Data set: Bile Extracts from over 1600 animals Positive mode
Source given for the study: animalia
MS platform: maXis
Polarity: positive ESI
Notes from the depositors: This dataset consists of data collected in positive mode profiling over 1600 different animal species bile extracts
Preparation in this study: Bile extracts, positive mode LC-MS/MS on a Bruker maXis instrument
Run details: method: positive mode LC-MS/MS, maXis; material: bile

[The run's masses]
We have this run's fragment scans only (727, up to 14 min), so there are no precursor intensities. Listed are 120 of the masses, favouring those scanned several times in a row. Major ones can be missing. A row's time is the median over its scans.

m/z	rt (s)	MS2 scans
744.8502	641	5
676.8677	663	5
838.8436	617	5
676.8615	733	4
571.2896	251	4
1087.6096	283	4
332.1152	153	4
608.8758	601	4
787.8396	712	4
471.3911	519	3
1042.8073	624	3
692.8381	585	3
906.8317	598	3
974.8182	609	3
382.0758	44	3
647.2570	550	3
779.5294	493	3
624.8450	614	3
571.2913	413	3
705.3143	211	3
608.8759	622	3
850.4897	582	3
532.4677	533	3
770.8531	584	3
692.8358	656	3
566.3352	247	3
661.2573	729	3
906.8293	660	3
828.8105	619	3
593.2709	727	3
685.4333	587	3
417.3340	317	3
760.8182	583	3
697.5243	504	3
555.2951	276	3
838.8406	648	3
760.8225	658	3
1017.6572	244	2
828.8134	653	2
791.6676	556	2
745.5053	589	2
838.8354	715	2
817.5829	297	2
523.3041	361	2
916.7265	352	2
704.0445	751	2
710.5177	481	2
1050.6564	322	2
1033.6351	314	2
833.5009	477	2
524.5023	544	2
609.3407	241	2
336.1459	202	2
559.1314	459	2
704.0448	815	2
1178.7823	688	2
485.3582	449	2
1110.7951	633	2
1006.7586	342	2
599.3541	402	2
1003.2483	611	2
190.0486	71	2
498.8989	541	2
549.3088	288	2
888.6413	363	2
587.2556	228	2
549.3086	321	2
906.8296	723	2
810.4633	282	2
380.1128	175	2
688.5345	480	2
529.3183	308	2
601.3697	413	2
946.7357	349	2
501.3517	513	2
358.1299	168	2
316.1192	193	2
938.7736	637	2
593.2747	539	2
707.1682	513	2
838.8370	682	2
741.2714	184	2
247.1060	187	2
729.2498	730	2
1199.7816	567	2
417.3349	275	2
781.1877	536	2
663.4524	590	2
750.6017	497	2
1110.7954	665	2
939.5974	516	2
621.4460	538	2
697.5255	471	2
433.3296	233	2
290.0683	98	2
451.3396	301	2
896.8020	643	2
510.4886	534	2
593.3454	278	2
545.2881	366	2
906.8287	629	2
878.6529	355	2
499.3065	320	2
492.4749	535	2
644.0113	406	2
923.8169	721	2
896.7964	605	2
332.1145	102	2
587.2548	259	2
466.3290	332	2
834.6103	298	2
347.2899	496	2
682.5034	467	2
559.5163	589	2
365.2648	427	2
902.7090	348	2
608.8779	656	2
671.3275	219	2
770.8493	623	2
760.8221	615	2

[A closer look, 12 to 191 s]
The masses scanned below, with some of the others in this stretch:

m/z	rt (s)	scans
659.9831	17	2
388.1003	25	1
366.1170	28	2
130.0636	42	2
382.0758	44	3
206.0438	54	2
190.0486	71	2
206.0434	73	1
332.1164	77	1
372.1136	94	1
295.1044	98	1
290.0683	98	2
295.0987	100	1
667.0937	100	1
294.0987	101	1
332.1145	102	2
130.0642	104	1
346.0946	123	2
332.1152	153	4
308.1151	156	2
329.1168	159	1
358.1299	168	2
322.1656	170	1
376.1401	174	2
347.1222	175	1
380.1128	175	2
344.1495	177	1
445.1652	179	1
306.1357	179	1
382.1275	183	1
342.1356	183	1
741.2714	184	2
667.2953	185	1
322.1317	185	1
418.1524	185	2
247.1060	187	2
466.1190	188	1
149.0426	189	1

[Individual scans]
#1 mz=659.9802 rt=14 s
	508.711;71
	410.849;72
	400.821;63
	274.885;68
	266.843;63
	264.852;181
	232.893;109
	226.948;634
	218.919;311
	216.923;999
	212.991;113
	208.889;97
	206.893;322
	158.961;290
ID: Likely inorganic or metal-containing ion. A better scan would help confirm this. Estimated probability 0.78.

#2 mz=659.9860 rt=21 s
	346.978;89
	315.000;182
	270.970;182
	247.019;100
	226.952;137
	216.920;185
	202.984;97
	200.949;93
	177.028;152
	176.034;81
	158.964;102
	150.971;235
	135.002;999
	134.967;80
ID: Likely inorganic or metal-containing ion. A better scan would help confirm this. Estimated probability 0.76.

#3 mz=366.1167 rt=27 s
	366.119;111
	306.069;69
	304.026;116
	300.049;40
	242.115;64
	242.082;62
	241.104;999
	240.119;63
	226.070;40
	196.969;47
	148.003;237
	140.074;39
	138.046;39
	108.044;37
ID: Tentatively N-Fructosyl tyrosine, O=C(O)C(Cc1ccc(O)cc1)NCC1(O)OC(CO)C(O)C1O or a related isomer (C15H21NO8, [M+Na]+). This ion alone may not settle the call. Estimated probability 0.58.
Annotated peaks:
- m/z 366.119 C15H21NNaO8+ (precursor)
- m/z 242.115 C13H17NNaO2+
- m/z 242.082 C14H12NO3+

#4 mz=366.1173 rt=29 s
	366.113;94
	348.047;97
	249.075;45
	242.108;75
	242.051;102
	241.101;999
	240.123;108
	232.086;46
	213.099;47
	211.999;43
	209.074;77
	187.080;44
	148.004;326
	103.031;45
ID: Tentative composition C15H21NNaO8+. This ion alone may not settle the call. Some main peaks are unassigned, so the spectrum may be mixed.

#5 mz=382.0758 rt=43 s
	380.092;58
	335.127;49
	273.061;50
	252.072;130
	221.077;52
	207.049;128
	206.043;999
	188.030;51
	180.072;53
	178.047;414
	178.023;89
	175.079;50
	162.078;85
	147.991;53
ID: C16H16NO10+; most likely C16H15NO10 as [M+H]+. No structure assigned. A better scan would help confirm this. Estimated probability 0.92.
Annotated peaks:
- m/z 273.061 C11H13O8+
- m/z 207.049 C7H11O7+
- m/z 206.043 C10H8NO4+

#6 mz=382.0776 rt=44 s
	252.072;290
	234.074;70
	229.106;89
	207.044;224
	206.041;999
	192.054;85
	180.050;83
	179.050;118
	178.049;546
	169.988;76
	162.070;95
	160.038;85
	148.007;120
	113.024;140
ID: C16H16NO10+; most likely C16H15NO10 as [M+H]+. No structure assigned. A better scan would help confirm this. Estimated probability 0.90.
Annotated peaks:
- m/z 234.074 C12H12NO4+
- m/z 180.050 C5H10NO6+
- m/z 178.049 C9H8NO3+
- m/z 160.038 C9H6NO2+
- m/z 113.024 C5H5O3+

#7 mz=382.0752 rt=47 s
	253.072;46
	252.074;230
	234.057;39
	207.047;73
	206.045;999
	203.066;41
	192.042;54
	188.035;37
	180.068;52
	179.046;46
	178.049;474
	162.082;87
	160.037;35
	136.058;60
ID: C16H16NO10+; most likely C16H15NO10 as [M+H]+. No structure assigned. Estimated probability 0.96.
Annotated peaks:
- m/z 206.045 C10H8NO4+
- m/z 178.049 C9H8NO3+

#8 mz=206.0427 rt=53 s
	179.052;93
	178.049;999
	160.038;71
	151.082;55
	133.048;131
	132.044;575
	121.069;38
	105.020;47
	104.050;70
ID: Putatively xanthurenic acid (C10H7NO4, [M+H]+): O=C(O)c1cc(=O)c2cccc(O)c2[nH]1.
Annotated peaks:
- m/z 178.049 C9H8NO3+
- m/z 160.038 C9H6NO2+
- m/z 132.044 C8H6NO+
- m/z 104.050 C7H6N+

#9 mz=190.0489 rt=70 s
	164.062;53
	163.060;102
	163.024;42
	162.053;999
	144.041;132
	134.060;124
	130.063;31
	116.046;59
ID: [M+H]+ of C10H7NO3, probably Kynurenic acid, O=C(O)c1cc(=O)c2ccccc2[nH]1. Estimated probability 0.79. Likely class: Quinolines and derivatives.
Annotated peaks:
- m/z 162.053 C9H8NO2+
- m/z 134.060 C8H8NO+
Structure candidates for C10H7NO3 [M+H]+, most likely first:
- Kynurenic acid, O=C(O)c1cc(=O)c2ccccc2[nH]1 0.79
- 8-hydroxy-2-quinolinecarboxylic acid, O=C(O)c1ccc2cccc(O)c2n1 0.05
- not listed 0.16

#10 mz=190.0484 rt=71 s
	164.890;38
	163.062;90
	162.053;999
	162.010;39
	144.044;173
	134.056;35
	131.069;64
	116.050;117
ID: The ion is C10H8NO3+. A better scan would help confirm this.

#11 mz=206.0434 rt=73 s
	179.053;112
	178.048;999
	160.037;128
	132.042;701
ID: C10H7NO4, seen as [M+H]+. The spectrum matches xanthurenic acid, O=C(O)c1cc(=O)c2cccc(O)c2[nH]1 (MSI level 2). Compound class: Organoheterocyclic compounds > Quinolines and derivatives.
Annotated peaks:
- m/z 178.048 C9H8NO3+

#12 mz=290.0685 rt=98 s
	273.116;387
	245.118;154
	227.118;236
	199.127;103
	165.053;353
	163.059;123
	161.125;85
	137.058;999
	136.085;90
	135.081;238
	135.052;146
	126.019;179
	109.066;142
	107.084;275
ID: C11H16NO6S+; most likely C11H15NO6S as [M+H]+. No structure assigned. A better scan would help confirm this. Estimated probability 0.88.
Annotated peaks:
- m/z 165.053 C9H9O3+
- m/z 163.059 C6H11O5+
- m/z 137.058 C8H9O2+
- m/z 135.081 C9H11O+
- m/z 126.019 C5H4NO3+
- m/z 109.066 C7H9O+
- m/z 107.084 C8H11+

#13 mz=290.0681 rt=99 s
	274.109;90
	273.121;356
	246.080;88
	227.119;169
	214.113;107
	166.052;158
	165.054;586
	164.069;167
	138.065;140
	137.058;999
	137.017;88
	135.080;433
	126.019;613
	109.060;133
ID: C11H16NO6S+; most likely C11H15NO6S as [M+H]+. No structure assigned. Estimated probability 0.79.
Annotated peaks:
- m/z 246.080 C10H16NO4S+
- m/z 166.052 C5H12NO3S+
- m/z 165.054 C9H9O3+
- m/z 164.069 C9H10NO2+
- m/z 137.058 C8H9O2+
- m/z 135.080 C9H11O+
- m/z 126.019 C5H4NO3+

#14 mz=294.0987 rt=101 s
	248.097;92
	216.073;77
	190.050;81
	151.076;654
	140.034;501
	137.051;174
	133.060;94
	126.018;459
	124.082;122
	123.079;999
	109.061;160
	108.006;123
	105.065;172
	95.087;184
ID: Low-mass fragments fit 126.018 C5H4NO3+, 95.087 C7H11+.

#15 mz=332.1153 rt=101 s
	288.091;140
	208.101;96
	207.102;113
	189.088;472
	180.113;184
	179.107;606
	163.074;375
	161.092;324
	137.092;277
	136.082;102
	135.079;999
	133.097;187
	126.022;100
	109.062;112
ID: C14H22NO6S+; most likely C14H21NO6S as [M+H]+. No structure assigned. Estimated probability 0.77.
Annotated peaks:
- m/z 288.091 C12H18NO5S+
- m/z 208.101 C8H18NO3S+
- m/z 207.102 C12H15O3+
- m/z 179.107 C11H15O2+
- m/z 163.074 C10H11O2+
- m/z 135.079 C9H11O+
- m/z 126.022 C2H8NO3S+

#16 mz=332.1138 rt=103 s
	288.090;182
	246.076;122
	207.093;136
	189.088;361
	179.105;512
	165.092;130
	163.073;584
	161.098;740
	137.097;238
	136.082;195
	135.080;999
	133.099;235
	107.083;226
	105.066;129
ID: Tentative composition C14H22NO6S+. Estimated probability 0.54.
Annotated peaks:
- m/z 288.090 C12H18NO5S+
- m/z 246.076 C13H12NO4+
- m/z 179.105 C11H15O2+
- m/z 165.092 C10H13O2+
- m/z 161.098 C8H17OS+
- m/z 137.097 C9H13O+
- m/z 135.080 C9H11O+

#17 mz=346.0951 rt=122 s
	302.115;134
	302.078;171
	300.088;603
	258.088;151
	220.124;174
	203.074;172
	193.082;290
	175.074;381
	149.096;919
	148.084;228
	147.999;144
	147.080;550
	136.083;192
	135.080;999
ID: Precursor loses CH2O2 to 300.088.

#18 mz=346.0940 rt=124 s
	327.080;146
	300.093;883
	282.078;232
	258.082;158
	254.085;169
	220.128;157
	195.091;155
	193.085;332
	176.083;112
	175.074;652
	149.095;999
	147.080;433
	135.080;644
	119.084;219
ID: Precursor loses CH2O2 + H2O to 282.078.

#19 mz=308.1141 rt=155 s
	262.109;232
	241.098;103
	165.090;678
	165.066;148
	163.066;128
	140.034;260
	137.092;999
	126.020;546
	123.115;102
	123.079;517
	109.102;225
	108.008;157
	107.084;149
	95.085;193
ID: Precursor loses CH2O2 to 262.109. Low-mass fragments fit 109.102 C8H13+, 95.085 C7H11+.

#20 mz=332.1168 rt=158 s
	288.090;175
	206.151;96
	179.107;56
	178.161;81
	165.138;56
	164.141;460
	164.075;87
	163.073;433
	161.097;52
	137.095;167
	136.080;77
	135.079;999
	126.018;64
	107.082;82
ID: Tentative composition C14H22NO6S+. A better scan would help confirm this. Estimated probability 0.79.
Annotated peaks:
- m/z 288.090 C12H18NO5S+
- m/z 179.107 C11H15O2+
- m/z 161.097 C11H13O+
- m/z 137.095 C9H13O+
- m/z 135.079 C9H11O+
- m/z 126.018 C5H4NO3+

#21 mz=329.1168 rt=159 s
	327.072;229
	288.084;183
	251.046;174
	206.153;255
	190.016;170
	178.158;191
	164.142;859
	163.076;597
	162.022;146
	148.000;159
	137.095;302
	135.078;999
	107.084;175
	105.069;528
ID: Unknown.

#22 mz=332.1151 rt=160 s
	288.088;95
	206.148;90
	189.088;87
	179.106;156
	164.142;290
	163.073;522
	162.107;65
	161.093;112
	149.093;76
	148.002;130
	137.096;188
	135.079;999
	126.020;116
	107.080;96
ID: Tentative composition C14H22NO6S+. A better scan would help confirm this. Some main peaks are unassigned, so the spectrum may be mixed.

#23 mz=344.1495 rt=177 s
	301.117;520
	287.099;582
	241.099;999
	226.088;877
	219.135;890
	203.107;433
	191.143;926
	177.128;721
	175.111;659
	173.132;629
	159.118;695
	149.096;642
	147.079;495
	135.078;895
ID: Tentative composition C16H26NO5S+. A better scan would help confirm this. Estimated probability 0.68.
Annotated peaks:
- m/z 203.107 C13H15O2+
- m/z 191.143 C13H19O+
- m/z 177.128 C12H17O+
- m/z 175.111 C12H15O+
- m/z 173.132 C13H17+
- m/z 159.118 C9H19S+
- m/z 149.096 C10H13O+
- m/z 147.079 C10H11O+

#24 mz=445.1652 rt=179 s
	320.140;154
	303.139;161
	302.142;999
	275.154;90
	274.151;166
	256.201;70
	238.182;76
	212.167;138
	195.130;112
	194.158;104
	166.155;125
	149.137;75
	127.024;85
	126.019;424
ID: C16H33N2O8S2+; most likely C16H32N2O8S2 as [M+H]+. No structure assigned. Estimated probability 0.87. Likely class: Fatty Acyls. A better scan would help confirm this.
Annotated peaks:
- m/z 303.139 C13H23N2O4S+
- m/z 302.142 C14H24NO4S+
- m/z 126.019 C5H4NO3+
Structure candidates for C16H32N2O8S2 [M+H]+, most likely first:
- O=C(CCCCCCCCCCC(=O)NCCS(=O)(=O)O)NCCS(=O)(=O)O (in silico) 0.16
- not listed 0.84

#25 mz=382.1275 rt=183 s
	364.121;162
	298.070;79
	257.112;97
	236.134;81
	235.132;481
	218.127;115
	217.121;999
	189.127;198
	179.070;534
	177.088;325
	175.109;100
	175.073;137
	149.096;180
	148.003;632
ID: Tentative composition C16H25NNaO6S+. This ion alone may not settle the call. Estimated probability 0.67.
Annotated peaks:
- m/z 364.121 C16H23NNaO5S+
- m/z 298.070 C11H17NNaO5S+
- m/z 257.112 C14H18NaO3+
- m/z 189.127 C13H17O+
- m/z 179.070 C10H11O3+
- m/z 177.088 C9H14NaO2+
- m/z 175.109 C10H16NaO+
- m/z 175.073 C9H12NaO2+
- m/z 149.096 C10H13O+

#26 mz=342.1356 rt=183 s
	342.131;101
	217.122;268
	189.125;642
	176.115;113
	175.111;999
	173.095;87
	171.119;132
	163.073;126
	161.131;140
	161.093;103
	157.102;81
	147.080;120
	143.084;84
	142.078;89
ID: Tentative composition C16H24NO5S+. This ion alone may not settle the call. Estimated probability 0.58.
Annotated peaks:
- m/z 217.122 C14H17O2+
- m/z 175.111 C12H15O+
- m/z 173.095 C12H13O+
- m/z 171.119 C10H19S+
- m/z 161.131 C12H17+
- m/z 157.102 C12H13+
- m/z 147.080 C10H11O+
- m/z 143.084 C11H11+

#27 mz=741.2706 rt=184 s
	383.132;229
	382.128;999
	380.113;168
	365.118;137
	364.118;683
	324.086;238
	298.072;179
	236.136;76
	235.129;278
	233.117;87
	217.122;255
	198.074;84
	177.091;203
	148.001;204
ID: Ranked ion formulas (unconfirmed): C33H45N2O17+, score 0.13.

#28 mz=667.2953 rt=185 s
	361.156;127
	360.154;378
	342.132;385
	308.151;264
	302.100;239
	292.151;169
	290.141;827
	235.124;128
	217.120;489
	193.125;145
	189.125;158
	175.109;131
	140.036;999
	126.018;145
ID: Not annotated.

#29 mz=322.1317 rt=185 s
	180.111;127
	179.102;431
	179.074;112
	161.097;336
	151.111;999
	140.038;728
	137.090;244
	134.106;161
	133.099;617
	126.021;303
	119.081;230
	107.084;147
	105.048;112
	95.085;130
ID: C13H24NO6S+; most likely C13H23NO6S as [M+H]+. No structure assigned. A better scan would help confirm this. Estimated probability 0.72.
Annotated peaks:
- m/z 179.074 C7H15O3S+
- m/z 161.097 C11H13O+
- m/z 151.111 C10H15O+
- m/z 140.038 C3H10NO3S+
- m/z 133.099 C10H13+
- m/z 126.021 C2H8NO3S+
- m/z 107.084 C8H11+
- m/z 95.085 C7H11+

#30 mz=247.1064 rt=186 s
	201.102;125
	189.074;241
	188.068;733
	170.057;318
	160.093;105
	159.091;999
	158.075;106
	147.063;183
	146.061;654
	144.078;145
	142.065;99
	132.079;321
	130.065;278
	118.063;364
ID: Tentatively Indolelactic acid, O=C(O)C(O)Cc1c[nH]c2ccccc12 (C11H11NO3, [M+CH3CN+H]+). This ion alone may not settle the call. Estimated probability 0.50.
Annotated peaks:
- m/z 201.102 C12H13N2O+
- m/z 159.091 C10H11N2+
- m/z 146.061 C9H8NO+
- m/z 142.065 C10H8N+
- m/z 130.065 C9H8N+

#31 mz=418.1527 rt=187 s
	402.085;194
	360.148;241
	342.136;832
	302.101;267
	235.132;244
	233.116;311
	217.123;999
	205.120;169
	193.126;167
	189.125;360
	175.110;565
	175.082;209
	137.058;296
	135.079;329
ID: No confident match or formula.

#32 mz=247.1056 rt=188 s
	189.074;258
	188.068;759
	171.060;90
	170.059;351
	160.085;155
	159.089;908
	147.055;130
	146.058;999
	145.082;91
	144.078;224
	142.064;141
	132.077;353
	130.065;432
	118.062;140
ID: Precursor loses C5H7NO3 to 118.062. Low-mass fragments fit 130.065 C9H8N+. Possible markers: 130.065 (indole methylene).

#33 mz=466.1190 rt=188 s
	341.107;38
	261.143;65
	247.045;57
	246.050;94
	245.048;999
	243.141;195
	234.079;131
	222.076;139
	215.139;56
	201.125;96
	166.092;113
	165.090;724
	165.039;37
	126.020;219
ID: C18H28NO9S2+; most likely C18H27NO9S2 as [M+H]+. No structure assigned. Estimated probability 0.94.
Annotated peaks:
- m/z 245.048 C10H13O5S+
- m/z 243.141 C13H23O2S+
- m/z 234.079 C9H16NO4S+
- m/z 222.076 C11H12NO4+
- m/z 201.125 C14H17O+
- m/z 165.090 C10H13O2+
- m/z 126.020 C5H4NO3+
Structure candidates for C18H27NO9S2 [M+H]+, most likely first:
- Cc1c(C)c2c(c(C)c1OS(=O)(=O)O)CCC(C)(CCC(=O)NCCS(=O)(=O)O)O2 (in silico) 0.22
- not listed 0.78

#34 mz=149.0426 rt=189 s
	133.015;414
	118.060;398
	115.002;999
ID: Tentative composition C4H6N4NaO+. A better scan would help confirm this. Estimated probability 0.77.

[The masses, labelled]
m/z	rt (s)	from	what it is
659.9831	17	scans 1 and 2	probably an inorganic or metal-containing ion
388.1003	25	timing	probably [M+2Na-H]+ of the molecule that gives 366.1170 (tentatively N-Fructosyl tyrosine or an isomer)
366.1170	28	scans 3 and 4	tentatively N-Fructosyl tyrosine or an isomer, C15H21NO8 [M+Na]+
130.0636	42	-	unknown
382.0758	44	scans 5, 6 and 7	probably C16H15NO10 [M+H]+
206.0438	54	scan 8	putatively xanthurenic acid, C10H7NO4 [M+H]+
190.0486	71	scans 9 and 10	likely Kynurenic acid, C10H7NO3 [M+H]+
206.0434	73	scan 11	putatively xanthurenic acid, C10H7NO4 [M+H]+
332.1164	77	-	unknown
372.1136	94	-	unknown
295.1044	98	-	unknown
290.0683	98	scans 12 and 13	probably C11H15NO6S [M+H]+
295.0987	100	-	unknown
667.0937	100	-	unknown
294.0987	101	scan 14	unknown
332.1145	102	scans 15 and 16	probably C14H21NO6S [M+H]+
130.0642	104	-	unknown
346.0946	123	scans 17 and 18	unknown
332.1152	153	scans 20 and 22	tentatively C14H22NO6S+
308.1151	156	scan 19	unknown
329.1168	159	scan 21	unknown
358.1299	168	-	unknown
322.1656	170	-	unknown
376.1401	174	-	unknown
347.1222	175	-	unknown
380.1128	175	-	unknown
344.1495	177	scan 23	tentatively C16H26NO5S+
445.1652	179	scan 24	probably C16H32N2O8S2 [M+H]+
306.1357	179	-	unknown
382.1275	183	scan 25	tentatively C16H25NNaO6S+
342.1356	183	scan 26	tentatively C16H24NO5S+
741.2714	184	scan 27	unknown
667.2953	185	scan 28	unknown
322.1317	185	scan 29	probably C13H23NO6S [M+H]+
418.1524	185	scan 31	unknown
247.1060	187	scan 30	tentatively Indolelactic acid, C11H11NO3 [M+CH3CN+H]+
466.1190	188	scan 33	probably C18H27NO9S2 [M+H]+
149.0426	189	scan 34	tentatively C4H6N4NaO+

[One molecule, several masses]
- At 28 s, 2 masses probably come from one molecule, tentatively N-Fructosyl tyrosine or an isomer (C15H21NO8): 366.1170 [M+Na]+ and 388.1003 [M+2Na-H]+.